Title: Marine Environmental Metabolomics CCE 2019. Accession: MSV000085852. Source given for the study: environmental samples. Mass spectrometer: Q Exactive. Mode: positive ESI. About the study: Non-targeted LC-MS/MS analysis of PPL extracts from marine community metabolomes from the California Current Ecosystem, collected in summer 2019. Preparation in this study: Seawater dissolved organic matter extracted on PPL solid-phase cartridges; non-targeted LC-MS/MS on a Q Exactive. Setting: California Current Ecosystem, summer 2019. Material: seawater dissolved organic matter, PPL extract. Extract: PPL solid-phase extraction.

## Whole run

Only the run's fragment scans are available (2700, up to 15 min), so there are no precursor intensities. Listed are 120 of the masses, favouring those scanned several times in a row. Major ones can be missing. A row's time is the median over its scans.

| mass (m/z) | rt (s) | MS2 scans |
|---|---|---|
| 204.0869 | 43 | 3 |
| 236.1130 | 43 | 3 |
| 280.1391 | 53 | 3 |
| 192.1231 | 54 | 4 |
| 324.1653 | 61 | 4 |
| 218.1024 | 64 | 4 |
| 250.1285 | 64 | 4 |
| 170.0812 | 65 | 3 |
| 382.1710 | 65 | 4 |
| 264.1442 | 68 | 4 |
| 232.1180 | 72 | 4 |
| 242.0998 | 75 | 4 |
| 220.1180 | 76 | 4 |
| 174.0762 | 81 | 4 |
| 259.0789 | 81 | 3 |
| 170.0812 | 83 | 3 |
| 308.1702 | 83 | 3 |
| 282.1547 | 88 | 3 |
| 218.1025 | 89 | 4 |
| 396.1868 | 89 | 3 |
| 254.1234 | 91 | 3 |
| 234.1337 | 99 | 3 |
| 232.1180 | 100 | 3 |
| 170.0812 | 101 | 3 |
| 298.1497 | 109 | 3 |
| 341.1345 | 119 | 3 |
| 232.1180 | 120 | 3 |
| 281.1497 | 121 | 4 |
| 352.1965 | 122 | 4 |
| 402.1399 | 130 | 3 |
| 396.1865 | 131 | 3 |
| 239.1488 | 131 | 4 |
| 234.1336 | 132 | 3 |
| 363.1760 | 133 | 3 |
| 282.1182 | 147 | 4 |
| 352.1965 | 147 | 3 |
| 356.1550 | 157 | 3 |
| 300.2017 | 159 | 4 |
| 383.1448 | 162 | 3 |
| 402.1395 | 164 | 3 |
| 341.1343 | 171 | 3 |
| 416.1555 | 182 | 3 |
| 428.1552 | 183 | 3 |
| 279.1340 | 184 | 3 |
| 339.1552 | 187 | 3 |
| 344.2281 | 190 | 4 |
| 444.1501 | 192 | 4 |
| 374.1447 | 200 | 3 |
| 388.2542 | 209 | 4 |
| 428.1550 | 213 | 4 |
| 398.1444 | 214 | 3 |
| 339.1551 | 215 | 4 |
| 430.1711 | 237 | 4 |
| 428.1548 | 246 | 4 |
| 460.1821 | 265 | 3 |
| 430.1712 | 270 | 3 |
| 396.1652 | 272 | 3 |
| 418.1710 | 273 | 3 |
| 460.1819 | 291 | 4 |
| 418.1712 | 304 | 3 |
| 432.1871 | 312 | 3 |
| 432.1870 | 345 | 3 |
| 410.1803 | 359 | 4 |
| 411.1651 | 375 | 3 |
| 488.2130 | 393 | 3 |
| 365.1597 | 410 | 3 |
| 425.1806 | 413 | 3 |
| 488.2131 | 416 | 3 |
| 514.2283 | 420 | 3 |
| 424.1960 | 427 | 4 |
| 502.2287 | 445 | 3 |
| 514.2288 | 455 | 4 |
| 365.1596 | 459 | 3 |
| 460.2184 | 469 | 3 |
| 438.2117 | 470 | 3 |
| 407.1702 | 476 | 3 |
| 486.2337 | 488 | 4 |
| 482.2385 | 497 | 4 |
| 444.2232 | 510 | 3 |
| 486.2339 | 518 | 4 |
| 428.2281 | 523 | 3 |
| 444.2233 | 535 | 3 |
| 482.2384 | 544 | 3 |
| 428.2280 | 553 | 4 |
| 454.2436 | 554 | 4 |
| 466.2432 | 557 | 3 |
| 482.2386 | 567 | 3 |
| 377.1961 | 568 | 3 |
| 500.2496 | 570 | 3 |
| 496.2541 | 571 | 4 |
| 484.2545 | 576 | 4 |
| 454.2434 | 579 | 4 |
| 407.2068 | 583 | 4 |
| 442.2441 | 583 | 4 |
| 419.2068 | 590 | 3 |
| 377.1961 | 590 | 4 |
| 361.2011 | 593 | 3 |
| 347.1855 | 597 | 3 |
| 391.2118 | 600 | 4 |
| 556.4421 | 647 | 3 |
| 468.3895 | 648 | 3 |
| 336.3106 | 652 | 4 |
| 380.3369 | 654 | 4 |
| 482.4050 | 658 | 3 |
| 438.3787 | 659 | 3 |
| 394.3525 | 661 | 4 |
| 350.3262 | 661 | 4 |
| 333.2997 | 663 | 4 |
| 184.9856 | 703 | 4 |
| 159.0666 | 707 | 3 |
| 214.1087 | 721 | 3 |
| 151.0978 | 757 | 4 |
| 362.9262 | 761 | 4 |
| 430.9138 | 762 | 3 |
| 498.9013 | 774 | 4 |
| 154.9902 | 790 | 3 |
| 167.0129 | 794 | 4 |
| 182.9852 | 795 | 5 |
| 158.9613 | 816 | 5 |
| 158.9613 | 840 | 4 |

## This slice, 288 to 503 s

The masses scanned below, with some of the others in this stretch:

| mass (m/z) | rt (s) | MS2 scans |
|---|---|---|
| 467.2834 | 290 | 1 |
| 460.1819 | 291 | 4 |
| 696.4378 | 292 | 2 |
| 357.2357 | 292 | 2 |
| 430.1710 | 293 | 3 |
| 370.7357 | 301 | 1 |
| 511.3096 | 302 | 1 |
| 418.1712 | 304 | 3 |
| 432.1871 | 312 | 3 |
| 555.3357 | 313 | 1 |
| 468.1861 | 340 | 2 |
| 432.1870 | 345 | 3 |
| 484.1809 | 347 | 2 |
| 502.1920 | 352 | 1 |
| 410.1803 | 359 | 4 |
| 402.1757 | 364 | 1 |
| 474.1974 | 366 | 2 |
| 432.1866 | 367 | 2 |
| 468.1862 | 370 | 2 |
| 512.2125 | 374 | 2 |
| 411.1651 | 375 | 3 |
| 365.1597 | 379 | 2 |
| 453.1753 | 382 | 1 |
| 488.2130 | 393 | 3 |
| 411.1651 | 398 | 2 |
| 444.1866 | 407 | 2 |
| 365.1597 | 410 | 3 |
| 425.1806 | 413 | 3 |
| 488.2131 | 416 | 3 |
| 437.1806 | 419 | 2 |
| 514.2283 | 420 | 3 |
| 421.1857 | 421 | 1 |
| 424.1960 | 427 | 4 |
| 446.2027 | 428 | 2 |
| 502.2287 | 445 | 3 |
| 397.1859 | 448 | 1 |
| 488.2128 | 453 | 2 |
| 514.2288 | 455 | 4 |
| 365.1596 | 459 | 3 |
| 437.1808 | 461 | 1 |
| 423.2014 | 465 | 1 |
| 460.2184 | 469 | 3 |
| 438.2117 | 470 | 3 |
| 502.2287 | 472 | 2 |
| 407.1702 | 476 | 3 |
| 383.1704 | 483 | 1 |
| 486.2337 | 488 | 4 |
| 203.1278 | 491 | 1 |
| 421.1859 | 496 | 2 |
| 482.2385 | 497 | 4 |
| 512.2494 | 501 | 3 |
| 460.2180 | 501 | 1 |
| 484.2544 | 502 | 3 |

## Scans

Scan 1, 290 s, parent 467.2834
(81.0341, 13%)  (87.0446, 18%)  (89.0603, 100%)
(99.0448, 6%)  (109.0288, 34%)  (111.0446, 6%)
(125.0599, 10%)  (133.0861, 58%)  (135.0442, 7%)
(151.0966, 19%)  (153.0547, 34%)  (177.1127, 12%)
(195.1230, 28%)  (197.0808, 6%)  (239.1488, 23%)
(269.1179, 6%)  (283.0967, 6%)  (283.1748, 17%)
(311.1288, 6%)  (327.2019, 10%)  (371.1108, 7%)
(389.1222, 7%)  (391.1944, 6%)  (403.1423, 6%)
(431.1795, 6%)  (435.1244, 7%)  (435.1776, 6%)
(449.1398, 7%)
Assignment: Low-mass fragments fit 153.0547 C8H9O3+, 151.0966 C6H15O4+, 133.0861 C6H13O3+, 125.0599 C7H9O2+, 111.0446 C6H7O2+, 109.0288 C6H5O2+, 99.0448 C5H7O2+, 89.0603 C4H9O2+, 87.0446 C4H7O2+, 81.0341 C5H5O+. Possible markers: 133.0861 (polyethylene glycol unit), 89.0603 (polyethylene glycol unit).

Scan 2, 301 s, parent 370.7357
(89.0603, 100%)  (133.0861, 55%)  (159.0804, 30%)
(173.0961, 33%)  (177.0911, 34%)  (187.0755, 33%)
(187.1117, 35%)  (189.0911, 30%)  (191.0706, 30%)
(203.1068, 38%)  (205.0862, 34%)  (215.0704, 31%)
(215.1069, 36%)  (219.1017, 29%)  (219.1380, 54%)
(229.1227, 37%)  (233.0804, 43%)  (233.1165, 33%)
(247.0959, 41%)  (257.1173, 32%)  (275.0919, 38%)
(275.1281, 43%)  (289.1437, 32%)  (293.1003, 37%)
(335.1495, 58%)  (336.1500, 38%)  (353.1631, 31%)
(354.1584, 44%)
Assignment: Low-mass fragments fit 159.0804 C11H11O+, 133.0861 C6H13O3+, 89.0603 C4H9O2+. Possible markers: 133.0861 (polyethylene glycol unit), 89.0603 (polyethylene glycol unit).

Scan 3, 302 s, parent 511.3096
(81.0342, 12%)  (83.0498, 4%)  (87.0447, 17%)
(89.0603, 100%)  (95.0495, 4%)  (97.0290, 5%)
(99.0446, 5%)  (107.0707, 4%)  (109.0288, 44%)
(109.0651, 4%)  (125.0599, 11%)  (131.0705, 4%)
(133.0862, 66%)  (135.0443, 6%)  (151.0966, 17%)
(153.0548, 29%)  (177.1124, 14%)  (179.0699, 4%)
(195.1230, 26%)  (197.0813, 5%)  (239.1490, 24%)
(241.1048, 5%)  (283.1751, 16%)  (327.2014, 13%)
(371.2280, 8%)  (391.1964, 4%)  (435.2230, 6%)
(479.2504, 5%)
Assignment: Ranked ion formulas (unconfirmed): C24H47O11+ 0.32. Low-mass fragments fit 153.0548 C8H9O3+, 151.0966 C6H15O4+, 133.0862 C6H13O3+, 125.0599 C7H9O2+, 109.0288 C6H5O2+, 89.0603 C4H9O2+, 87.0447 C4H7O2+, 81.0342 C5H5O+. Possible markers: 133.0862 (polyethylene glycol unit), 89.0603 (polyethylene glycol unit).

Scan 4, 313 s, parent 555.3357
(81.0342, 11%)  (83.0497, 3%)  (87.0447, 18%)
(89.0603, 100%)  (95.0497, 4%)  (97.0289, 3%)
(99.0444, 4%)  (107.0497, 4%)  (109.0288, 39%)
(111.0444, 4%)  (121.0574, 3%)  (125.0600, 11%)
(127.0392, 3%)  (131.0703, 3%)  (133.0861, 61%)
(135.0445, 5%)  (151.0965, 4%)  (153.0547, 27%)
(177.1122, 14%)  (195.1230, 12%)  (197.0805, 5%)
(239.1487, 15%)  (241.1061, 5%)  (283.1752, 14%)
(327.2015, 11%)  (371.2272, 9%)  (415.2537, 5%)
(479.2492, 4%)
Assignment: Low-mass fragments fit 153.0547 C8H9O3+, 133.0861 C6H13O3+, 125.0600 C7H9O2+, 109.0288 C6H5O2+, 89.0603 C4H9O2+, 87.0447 C4H7O2+, 81.0342 C5H5O+. Possible markers: 133.0861 (polyethylene glycol unit), 89.0603 (polyethylene glycol unit).

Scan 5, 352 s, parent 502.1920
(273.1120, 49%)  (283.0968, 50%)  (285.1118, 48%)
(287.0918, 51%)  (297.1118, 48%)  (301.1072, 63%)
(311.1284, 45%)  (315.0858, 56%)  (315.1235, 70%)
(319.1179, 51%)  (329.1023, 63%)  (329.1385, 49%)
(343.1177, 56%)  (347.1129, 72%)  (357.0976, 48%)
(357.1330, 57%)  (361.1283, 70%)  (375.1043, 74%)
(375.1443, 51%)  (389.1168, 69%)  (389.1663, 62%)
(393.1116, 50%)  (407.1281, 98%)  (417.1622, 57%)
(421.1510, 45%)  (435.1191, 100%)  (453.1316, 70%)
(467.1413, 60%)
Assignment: Ion formula probably C22H32NO12+.

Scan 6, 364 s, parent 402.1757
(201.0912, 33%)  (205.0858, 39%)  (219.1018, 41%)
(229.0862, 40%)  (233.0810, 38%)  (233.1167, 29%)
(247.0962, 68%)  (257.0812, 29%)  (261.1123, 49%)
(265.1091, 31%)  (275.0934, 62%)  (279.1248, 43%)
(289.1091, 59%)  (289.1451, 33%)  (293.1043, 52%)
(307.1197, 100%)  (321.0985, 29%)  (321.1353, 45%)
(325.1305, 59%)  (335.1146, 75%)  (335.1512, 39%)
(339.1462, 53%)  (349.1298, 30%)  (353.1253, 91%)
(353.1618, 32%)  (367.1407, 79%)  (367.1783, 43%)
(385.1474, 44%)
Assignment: C18H28NO9+; most likely C18H24O9 as [M+NH4]+. No structure assigned.

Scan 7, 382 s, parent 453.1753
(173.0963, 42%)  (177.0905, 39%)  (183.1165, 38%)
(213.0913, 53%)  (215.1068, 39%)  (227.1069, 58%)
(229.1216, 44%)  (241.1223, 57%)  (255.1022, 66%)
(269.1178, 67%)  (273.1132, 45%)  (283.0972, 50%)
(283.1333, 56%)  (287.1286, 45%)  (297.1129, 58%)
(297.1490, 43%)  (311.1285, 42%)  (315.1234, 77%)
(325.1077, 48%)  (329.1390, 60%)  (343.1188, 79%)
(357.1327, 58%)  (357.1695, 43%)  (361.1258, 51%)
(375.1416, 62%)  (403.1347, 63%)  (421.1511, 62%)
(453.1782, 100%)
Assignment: C22H29O10+; most likely C22H28O10 as [M+H]+. No structure assigned.
Peaks: 453.1782: precursor; 421.1511: C21H25O9+ (CH4O lost); 357.1695: C21H25O5+ (CH4O5 lost); 343.1188: C19H19O6+; 329.1390: C19H21O5+ (C3H8O5 lost); 325.1077: C19H17O5+; 315.1234: C18H19O5+ (C4H10O5 lost); 311.1285: C19H19O4+; 297.1490: C19H21O3+ (C3H8O7 lost); 287.1286: C17H19O4+ (C5H10O6 lost); 283.1333: C18H19O3+ (C4H10O7 lost); 273.1132: C16H17O4+ (C6H12O6 lost); 269.1178: C17H17O3+ (C5H12O7 lost); 255.1022: C16H15O3+ (C6H14O7 lost); 241.1223: C16H17O2+; 227.1069: C15H15O2+; 215.1068: C14H15O2+; 213.0913: C14H13O2+; 183.1165: C14H15+; 177.0905: C11H13O2+; 173.0963: C12H13O+

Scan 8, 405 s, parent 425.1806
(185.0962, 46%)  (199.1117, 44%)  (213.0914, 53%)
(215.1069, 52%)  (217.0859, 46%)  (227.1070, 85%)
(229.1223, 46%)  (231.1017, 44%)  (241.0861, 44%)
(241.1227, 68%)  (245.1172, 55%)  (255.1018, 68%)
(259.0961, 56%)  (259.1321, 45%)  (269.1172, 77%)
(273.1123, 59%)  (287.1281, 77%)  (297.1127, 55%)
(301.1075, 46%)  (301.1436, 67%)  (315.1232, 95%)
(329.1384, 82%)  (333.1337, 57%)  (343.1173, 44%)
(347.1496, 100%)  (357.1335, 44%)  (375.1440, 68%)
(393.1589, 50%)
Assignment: Composition C21H29O9+; not identified further.
Peaks: 375.1440: C20H23O7+; 357.1335: C20H21O6+; 347.1496: C19H23O6+ (C2H6O3 lost); 343.1173: C19H19O6+; 333.1337: C18H21O6+ (C3H8O3 lost); 329.1384: C19H21O5+; 315.1232: C18H19O5+; 301.1436: C18H21O4+ (C3H8O5 lost); 297.1127: C18H17O4+; 287.1281: C17H19O4+ (C4H10O5 lost); 273.1123: C16H17O4+ (C5H12O5 lost); 245.1172: C15H17O3+ (C6H12O6 lost); 241.1227: C16H17O2+ (C5H12O7 lost); 231.1017: C14H15O3+ (C7H14O6 lost); 229.1223: C15H17O2+ (C6H12O7 lost); 227.1070: C15H15O2+ (C6H14O7 lost); 217.0859: C13H13O3+; 215.1069: C14H15O2+; 213.0914: C14H13O2+; 199.1117: C14H15O+; 185.0962: C13H13O+

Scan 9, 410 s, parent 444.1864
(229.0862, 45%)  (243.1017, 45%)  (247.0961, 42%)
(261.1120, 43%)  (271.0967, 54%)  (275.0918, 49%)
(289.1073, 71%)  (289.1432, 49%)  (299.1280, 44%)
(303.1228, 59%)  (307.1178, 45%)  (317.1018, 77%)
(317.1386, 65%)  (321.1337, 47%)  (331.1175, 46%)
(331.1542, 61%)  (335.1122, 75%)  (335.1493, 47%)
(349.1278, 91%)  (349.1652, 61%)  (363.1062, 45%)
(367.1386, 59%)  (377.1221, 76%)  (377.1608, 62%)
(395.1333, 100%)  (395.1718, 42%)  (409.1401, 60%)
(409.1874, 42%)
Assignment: C20H30NO10+; most likely C20H26O10 as [M+NH4]+. No structure assigned. This scan alone may not settle the call.
Peaks: 367.1386: C18H23O8+ (C2H7NO2 lost); 349.1652: C19H25O6+ (CH5NO4 lost); 335.1493: C18H23O6+ (C2H7NO4 lost); 335.1122: C17H19O7+; 331.1542: C19H23O5+; 331.1175: C18H19O6+; 321.1337: C17H21O6+ (C3H9NO4 lost); 317.1386: C18H21O5+; 317.1018: C17H17O6+; 307.1178: C16H19O6+ (C4H11NO4 lost); 303.1228: C17H19O5+; 299.1280: C18H19O4+; 289.1432: C17H21O4+ (C3H9NO6 lost); 261.1120: C15H17O4+ (C5H13NO6 lost); 247.0961: C14H15O4+ (C6H15NO6 lost); 243.1017: C15H15O3+; 229.0862: C14H13O3+

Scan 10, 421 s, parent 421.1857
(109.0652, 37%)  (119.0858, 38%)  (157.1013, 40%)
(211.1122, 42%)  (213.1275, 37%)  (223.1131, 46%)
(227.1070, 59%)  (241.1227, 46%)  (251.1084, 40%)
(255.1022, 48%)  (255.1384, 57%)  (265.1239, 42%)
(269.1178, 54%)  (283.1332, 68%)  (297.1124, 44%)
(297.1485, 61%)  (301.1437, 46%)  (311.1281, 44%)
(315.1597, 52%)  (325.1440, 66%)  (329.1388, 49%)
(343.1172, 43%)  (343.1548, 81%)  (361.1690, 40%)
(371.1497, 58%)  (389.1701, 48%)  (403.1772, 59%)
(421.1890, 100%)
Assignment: C22H29O8+; most likely C22H28O8 as [M+H]+. No structure assigned.
Peaks: 421.1890: precursor; 403.1772: C22H27O7+ (H2O lost); 371.1497: C21H23O6+; 343.1548: C20H23O5+ (C2H6O3 lost); 329.1388: C19H21O5+ (C3H8O3 lost); 325.1440: C20H21O4+; 315.1597: C19H23O4+ (C3H6O4 lost); 311.1281: C19H19O4+; 301.1437: C18H21O4+ (C4H8O4 lost); 297.1485: C19H21O3+ (C3H8O5 lost); 283.1332: C18H19O3+ (C4H10O5 lost); 269.1178: C17H17O3+ (C5H12O5 lost); 255.1384: C17H19O2+ (C5H10O6 lost); 255.1022: C16H15O3+ (C6H14O5 lost); 241.1227: C16H17O2+ (C6H12O6 lost); 227.1070: C15H15O2+ (C7H14O6 lost); 223.1131: C16H15O+ (C6H14O7 lost); 213.1275: C15H17O+; 211.1122: C15H15O+; 157.1013: C12H13+; 119.0858: C9H11+; 109.0652: C7H9O+

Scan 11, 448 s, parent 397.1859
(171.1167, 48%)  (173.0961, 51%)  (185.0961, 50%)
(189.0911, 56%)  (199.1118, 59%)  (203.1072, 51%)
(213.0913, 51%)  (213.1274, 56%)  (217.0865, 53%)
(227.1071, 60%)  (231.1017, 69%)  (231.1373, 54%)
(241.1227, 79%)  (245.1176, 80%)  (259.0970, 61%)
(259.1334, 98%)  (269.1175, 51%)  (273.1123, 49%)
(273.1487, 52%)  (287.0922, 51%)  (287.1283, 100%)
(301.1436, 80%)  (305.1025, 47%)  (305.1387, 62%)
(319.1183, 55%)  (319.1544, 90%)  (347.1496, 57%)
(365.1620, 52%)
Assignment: C20H29O8+; most likely C20H28O8 as [M+H]+. No structure assigned.
Peaks: 347.1496: C19H23O6+; 319.1544: C18H23O5+ (C2H6O3 lost); 319.1183: C17H19O6+; 305.1387: C17H21O5+ (C3H8O3 lost); 301.1436: C18H21O4+; 287.1283: C17H19O4+; 273.1487: C17H21O3+ (C3H8O5 lost); 269.1175: C17H17O3+; 259.1334: C16H19O3+ (C4H10O5 lost); 245.1176: C15H17O3+ (C5H12O5 lost); 231.1017: C14H15O3+ (C6H14O5 lost); 217.0865: C13H13O3+ (C7H16O5 lost); 213.1274: C15H17O+ (C5H12O7 lost); 213.0913: C14H13O2+; 203.1072: C13H15O2+ (C7H14O6 lost); 199.1118: C14H15O+ (C6H14O7 lost); 189.0911: C12H13O2+; 185.0961: C13H13O+; 173.0961: C12H13O+; 171.1167: C13H15+

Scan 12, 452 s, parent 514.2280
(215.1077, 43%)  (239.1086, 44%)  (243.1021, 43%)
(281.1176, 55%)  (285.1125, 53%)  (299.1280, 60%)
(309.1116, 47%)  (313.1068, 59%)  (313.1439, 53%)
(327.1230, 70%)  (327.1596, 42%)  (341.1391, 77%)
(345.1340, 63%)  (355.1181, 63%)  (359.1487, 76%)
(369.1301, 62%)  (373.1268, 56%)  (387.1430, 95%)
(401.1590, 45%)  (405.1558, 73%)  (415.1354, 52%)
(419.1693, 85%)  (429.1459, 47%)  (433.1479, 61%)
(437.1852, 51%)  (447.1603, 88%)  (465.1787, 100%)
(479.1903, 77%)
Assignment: C24H36NO11+; most likely C24H32O11 as [M+NH4]+. No structure assigned.

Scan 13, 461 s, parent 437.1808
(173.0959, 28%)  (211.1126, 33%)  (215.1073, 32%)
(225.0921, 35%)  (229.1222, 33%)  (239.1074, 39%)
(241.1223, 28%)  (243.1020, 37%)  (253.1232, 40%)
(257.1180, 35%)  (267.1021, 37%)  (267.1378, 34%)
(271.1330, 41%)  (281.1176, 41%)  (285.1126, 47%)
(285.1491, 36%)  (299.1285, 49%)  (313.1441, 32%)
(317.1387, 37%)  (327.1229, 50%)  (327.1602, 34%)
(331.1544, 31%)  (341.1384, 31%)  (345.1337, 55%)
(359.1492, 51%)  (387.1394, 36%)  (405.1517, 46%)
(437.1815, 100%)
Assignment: Composition C22H29O9+; not identified further.
Peaks: 437.1815: precursor; 359.1492: C20H23O6+ (C2H6O3 lost); 345.1337: C19H21O6+ (C3H8O3 lost); 341.1384: C20H21O5+; 331.1544: C19H23O5+ (C3H6O4 lost); 327.1602: C20H23O4+ (C2H6O5 lost); 327.1229: C19H19O5+; 317.1387: C18H21O5+ (C4H8O4 lost); 313.1441: C19H21O4+ (C3H8O5 lost); 299.1285: C18H19O4+ (C4H10O5 lost); 285.1491: C18H21O3+ (C4H8O6 lost); 285.1126: C17H17O4+ (C5H12O5 lost); 271.1330: C17H19O3+ (C5H10O6 lost); 267.1378: C18H19O2+ (C4H10O7 lost); 257.1180: C16H17O3+ (C6H12O6 lost); 253.1232: C17H17O2+ (C5H12O7 lost); 243.1020: C15H15O3+ (C7H14O6 lost); 241.1223: C16H17O2+ (C6H12O7 lost); 239.1074: C16H15O2+ (C6H14O7 lost); 229.1222: C15H17O2+; 225.0921: C15H13O2+; 215.1073: C14H15O2+; 211.1126: C15H15O+; 173.0959: C12H13O+

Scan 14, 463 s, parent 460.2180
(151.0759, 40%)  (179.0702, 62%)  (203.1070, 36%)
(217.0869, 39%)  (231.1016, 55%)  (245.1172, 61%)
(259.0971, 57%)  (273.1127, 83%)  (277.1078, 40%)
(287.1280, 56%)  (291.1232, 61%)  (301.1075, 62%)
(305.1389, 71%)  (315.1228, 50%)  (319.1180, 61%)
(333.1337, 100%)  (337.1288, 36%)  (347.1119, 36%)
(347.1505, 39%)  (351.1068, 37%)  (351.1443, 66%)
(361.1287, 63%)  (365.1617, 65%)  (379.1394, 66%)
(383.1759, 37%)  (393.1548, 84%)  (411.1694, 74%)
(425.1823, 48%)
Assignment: C21H34NO10+; most likely C21H30O10 as [M+NH4]+. No structure assigned.
Peaks: 425.1823: C21H29O9+ (H2O + NH3 lost); 393.1548: C20H25O8+; 379.1394: C19H23O8+; 361.1287: C19H21O7+; 351.1443: C18H23O7+; 347.1505: C19H23O6+; 333.1337: C18H21O6+; 315.1228: C18H19O5+; 245.1172: C15H17O3+; 231.1016: C14H15O3+; 217.0869: C13H13O3+; 203.1070: C13H15O2+; 179.0702: C10H11O3+; 151.0759: C9H11O2+

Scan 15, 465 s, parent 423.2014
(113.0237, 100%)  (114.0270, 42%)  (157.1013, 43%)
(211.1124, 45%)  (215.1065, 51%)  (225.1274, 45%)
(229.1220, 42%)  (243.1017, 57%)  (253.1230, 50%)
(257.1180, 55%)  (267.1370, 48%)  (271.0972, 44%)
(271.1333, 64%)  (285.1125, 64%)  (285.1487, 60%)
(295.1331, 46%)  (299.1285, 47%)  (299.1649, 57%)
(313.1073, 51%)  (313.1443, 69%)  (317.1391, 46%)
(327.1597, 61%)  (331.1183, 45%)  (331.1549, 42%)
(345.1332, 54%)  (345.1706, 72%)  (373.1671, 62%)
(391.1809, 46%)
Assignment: C22H31O8+; most likely C22H30O8 as [M+H]+. No structure assigned.
Peaks: 345.1706: C20H25O5+ (C2H6O3 lost); 345.1332: C19H21O6+; 331.1549: C19H23O5+ (C3H8O3 lost); 327.1597: C20H23O4+; 317.1391: C18H21O5+ (C4H10O3 lost); 313.1443: C19H21O4+; 299.1649: C19H23O3+ (C3H8O5 lost); 295.1331: C19H19O3+; 285.1487: C18H21O3+ (C4H10O5 lost); 271.1333: C17H19O3+ (C5H12O5 lost); 257.1180: C16H17O3+ (C6H14O5 lost); 243.1017: C15H15O3+ (C7H16O5 lost); 229.1220: C15H17O2+ (C7H14O6 lost); 225.1274: C16H17O+ (C6H14O7 lost); 215.1065: C14H15O2+; 211.1124: C15H15O+; 157.1013: C12H13+; 113.0237: C5H5O3+

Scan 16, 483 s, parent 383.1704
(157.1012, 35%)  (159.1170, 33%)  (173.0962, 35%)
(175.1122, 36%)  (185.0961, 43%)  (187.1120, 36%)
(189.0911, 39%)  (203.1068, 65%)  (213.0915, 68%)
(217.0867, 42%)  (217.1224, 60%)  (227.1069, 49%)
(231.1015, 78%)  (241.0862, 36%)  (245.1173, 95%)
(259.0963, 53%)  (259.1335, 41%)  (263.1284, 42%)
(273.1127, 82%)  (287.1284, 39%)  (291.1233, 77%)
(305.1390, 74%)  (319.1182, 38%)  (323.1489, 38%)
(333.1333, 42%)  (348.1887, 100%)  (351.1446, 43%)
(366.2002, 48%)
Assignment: C19H27O8+; most likely C19H26O8 as [M+H]+. No structure assigned.
Peaks: 351.1446: C18H23O7+ (CH4O lost); 333.1333: C18H21O6+; 323.1489: C17H23O6+ (C2H4O2 lost); 319.1182: C17H19O6+; 305.1390: C17H21O5+ (C2H6O3 lost); 291.1233: C16H19O5+ (C3H8O3 lost); 287.1284: C17H19O4+; 273.1127: C16H17O4+; 263.1284: C15H19O4+ (C4H8O4 lost); 259.1335: C16H19O3+ (C3H8O5 lost); 245.1173: C15H17O3+ (C4H10O5 lost); 231.1015: C14H15O3+ (C5H12O5 lost); 217.1224: C14H17O2+ (C5H10O6 lost); 217.0867: C13H13O3+ (C6H14O5 lost); 203.1068: C13H15O2+ (C6H12O6 lost); 189.0911: C12H13O2+ (C7H14O6 lost); 187.1120: C13H15O+ (C6H12O7 lost); 185.0961: C13H13O+ (C6H14O7 lost); 175.1122: C12H15O+; 173.0962: C12H13O+; 159.1170: C12H15+; 157.1012: C12H13+

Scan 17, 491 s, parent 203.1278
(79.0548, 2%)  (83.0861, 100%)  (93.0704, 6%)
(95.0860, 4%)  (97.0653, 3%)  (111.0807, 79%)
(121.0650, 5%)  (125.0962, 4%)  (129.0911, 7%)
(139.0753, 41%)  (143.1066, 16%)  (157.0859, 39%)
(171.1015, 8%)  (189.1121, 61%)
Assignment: C10H19O4+; most likely C10H18O4 as [M+H]+. No structure assigned.
Possible structures for C10H18O4 [M+H]+ (probability): 8-ethoxy-8-oxooctanoic acid, CCOC(=O)CCCCCCC(=O)O, p=18%; Dimethyl suberate, COC(=O)CCCCCCC(=O)OC, p=13%; Sebacic acid, O=C(O)CCCCCCCCC(=O)O, p=9%; COC(=O)CCCCCCCC(=O)O, p=8%; other, p=52%
Peaks: 189.1121: C9H17O4+ (CH2 lost); 171.1015: C9H15O3+ (CH4O lost); 157.0859: C8H13O3+ (C2H6O lost); 143.1066: C8H15O2+ (C2H4O2 lost); 139.0753: C8H11O2+; 129.0911: C7H13O2+ (C3H6O2 lost); 125.0962: C8H13O+ (C2H6O3 lost); 121.0650: C8H9O+; 111.0807: C7H11O+ (C3H8O3 lost); 93.0704: C7H9+; 83.0861: C6H11+ (C4H8O4 lost)

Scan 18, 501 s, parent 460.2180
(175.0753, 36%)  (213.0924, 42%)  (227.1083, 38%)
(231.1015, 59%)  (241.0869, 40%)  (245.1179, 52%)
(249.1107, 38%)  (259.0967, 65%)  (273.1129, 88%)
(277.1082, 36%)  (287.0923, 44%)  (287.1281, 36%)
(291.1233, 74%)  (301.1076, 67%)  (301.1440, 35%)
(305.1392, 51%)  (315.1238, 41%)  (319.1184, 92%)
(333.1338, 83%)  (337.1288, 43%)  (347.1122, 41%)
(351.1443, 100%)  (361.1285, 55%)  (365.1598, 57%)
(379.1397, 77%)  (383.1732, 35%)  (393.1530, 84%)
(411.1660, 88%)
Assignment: C21H34NO10+; most likely C21H30O10 as [M+NH4]+. No structure assigned.
Peaks: 411.1660: C20H27O9+; 379.1397: C19H23O8+; 365.1598: C19H25O7+; 361.1285: C19H21O7+; 351.1443: C18H23O7+; 333.1338: C18H21O6+; 315.1238: C18H19O5+; 301.1440: C18H21O4+; 245.1179: C15H17O3+; 241.0869: C15H13O3+; 231.1015: C14H15O3+; 213.0924: C14H13O2+; 175.0753: C11H11O2+

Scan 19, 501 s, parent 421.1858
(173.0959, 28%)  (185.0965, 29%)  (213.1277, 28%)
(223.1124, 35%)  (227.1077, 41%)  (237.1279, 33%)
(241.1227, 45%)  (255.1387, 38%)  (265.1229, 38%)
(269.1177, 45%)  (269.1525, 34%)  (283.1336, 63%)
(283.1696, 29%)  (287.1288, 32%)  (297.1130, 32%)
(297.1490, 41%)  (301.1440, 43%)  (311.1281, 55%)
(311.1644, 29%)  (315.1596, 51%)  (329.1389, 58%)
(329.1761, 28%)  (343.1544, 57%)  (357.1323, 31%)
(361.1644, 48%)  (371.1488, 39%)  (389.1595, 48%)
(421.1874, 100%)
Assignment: C22H29O8+; most likely C22H28O8 as [M+H]+. No structure assigned.
Peaks: 421.1874: precursor; 389.1595: C21H25O7+ (CH4O lost); 371.1488: C21H23O6+; 361.1644: C20H25O6+ (C2H4O2 lost); 343.1544: C20H23O5+ (C2H6O3 lost); 329.1761: C20H25O4+ (C2H4O4 lost); 329.1389: C19H21O5+ (C3H8O3 lost); 315.1596: C19H23O4+ (C3H6O4 lost); 311.1644: C20H23O3+ (C2H6O5 lost); 311.1281: C19H19O4+; 301.1440: C18H21O4+ (C4H8O4 lost); 297.1490: C19H21O3+ (C3H8O5 lost); 287.1288: C17H19O4+ (C5H10O4 lost); 283.1696: C19H23O2+ (C3H6O6 lost); 283.1336: C18H19O3+ (C4H10O5 lost); 269.1177: C17H17O3+ (C5H12O5 lost); 255.1387: C17H19O2+ (C5H10O6 lost); 241.1227: C16H17O2+ (C6H12O6 lost); 237.1279: C17H17O+ (C5H12O7 lost); 227.1077: C15H15O2+ (C7H14O6 lost); 223.1124: C16H15O+ (C6H14O7 lost); 213.1277: C15H17O+; 185.0965: C13H13O+; 173.0959: C12H13O+

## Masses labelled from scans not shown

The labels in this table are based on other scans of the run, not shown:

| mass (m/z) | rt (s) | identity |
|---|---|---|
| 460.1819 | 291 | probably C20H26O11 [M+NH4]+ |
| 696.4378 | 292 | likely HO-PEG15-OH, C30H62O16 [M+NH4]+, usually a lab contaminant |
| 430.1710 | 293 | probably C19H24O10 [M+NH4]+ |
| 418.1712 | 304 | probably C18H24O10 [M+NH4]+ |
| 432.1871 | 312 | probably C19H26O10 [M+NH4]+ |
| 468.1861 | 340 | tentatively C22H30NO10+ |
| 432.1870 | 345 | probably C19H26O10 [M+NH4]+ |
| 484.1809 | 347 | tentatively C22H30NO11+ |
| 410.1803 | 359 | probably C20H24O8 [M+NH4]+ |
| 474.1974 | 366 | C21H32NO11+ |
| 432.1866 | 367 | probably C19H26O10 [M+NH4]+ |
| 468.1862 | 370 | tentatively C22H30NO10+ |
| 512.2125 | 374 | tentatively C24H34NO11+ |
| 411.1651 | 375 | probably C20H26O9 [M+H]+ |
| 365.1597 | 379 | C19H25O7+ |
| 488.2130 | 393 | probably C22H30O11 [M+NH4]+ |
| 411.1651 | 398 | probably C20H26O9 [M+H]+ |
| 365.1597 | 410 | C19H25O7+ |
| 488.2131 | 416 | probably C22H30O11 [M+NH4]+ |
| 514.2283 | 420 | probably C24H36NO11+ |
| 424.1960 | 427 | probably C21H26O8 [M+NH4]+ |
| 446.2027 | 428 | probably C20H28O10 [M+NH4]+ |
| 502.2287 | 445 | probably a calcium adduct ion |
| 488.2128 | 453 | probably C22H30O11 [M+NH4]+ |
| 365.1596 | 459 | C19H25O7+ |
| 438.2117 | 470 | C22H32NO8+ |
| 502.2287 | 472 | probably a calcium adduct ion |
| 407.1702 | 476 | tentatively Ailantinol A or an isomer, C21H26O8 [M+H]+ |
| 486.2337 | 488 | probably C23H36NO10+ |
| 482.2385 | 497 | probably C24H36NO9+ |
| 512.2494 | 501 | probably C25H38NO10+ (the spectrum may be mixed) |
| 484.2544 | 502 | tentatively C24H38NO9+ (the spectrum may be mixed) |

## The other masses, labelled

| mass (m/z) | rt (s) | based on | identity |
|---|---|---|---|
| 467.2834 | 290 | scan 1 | unlabelled |
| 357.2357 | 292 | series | likely a PEG-type polymer or detergent, one of a series 44.026 Da apart in neutral mass |
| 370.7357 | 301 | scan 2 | unlabelled |
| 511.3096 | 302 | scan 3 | unlabelled |
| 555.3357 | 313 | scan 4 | unlabelled |
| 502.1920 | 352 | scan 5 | tentatively C22H32NO12+ |
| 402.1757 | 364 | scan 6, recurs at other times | probably C18H24O9 [M+NH4]+ (perhaps background, or a peak's tail) |
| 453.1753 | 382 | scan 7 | probably C22H28O10 [M+H]+ |
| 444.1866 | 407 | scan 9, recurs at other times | probably C20H26O10 [M+NH4]+ (perhaps background, or a peak's tail) |
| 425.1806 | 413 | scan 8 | C21H29O9+ |
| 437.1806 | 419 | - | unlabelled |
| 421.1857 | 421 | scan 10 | probably C22H28O8 [M+H]+ |
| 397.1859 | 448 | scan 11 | probably C20H28O8 [M+H]+ |
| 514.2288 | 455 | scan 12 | probably C24H32O11 [M+NH4]+ |
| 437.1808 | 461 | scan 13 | C22H29O9+ |
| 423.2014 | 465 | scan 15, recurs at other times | probably C22H30O8 [M+H]+ (perhaps background, or a peak's tail) |
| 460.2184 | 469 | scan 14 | probably C21H30O10 [M+NH4]+ |
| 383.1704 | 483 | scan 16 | probably C19H26O8 [M+H]+ |
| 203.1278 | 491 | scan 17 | probably C10H18O4 [M+H]+ |
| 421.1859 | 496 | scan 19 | probably C22H28O8 [M+H]+ |
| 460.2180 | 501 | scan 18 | probably C21H30O10 [M+NH4]+ |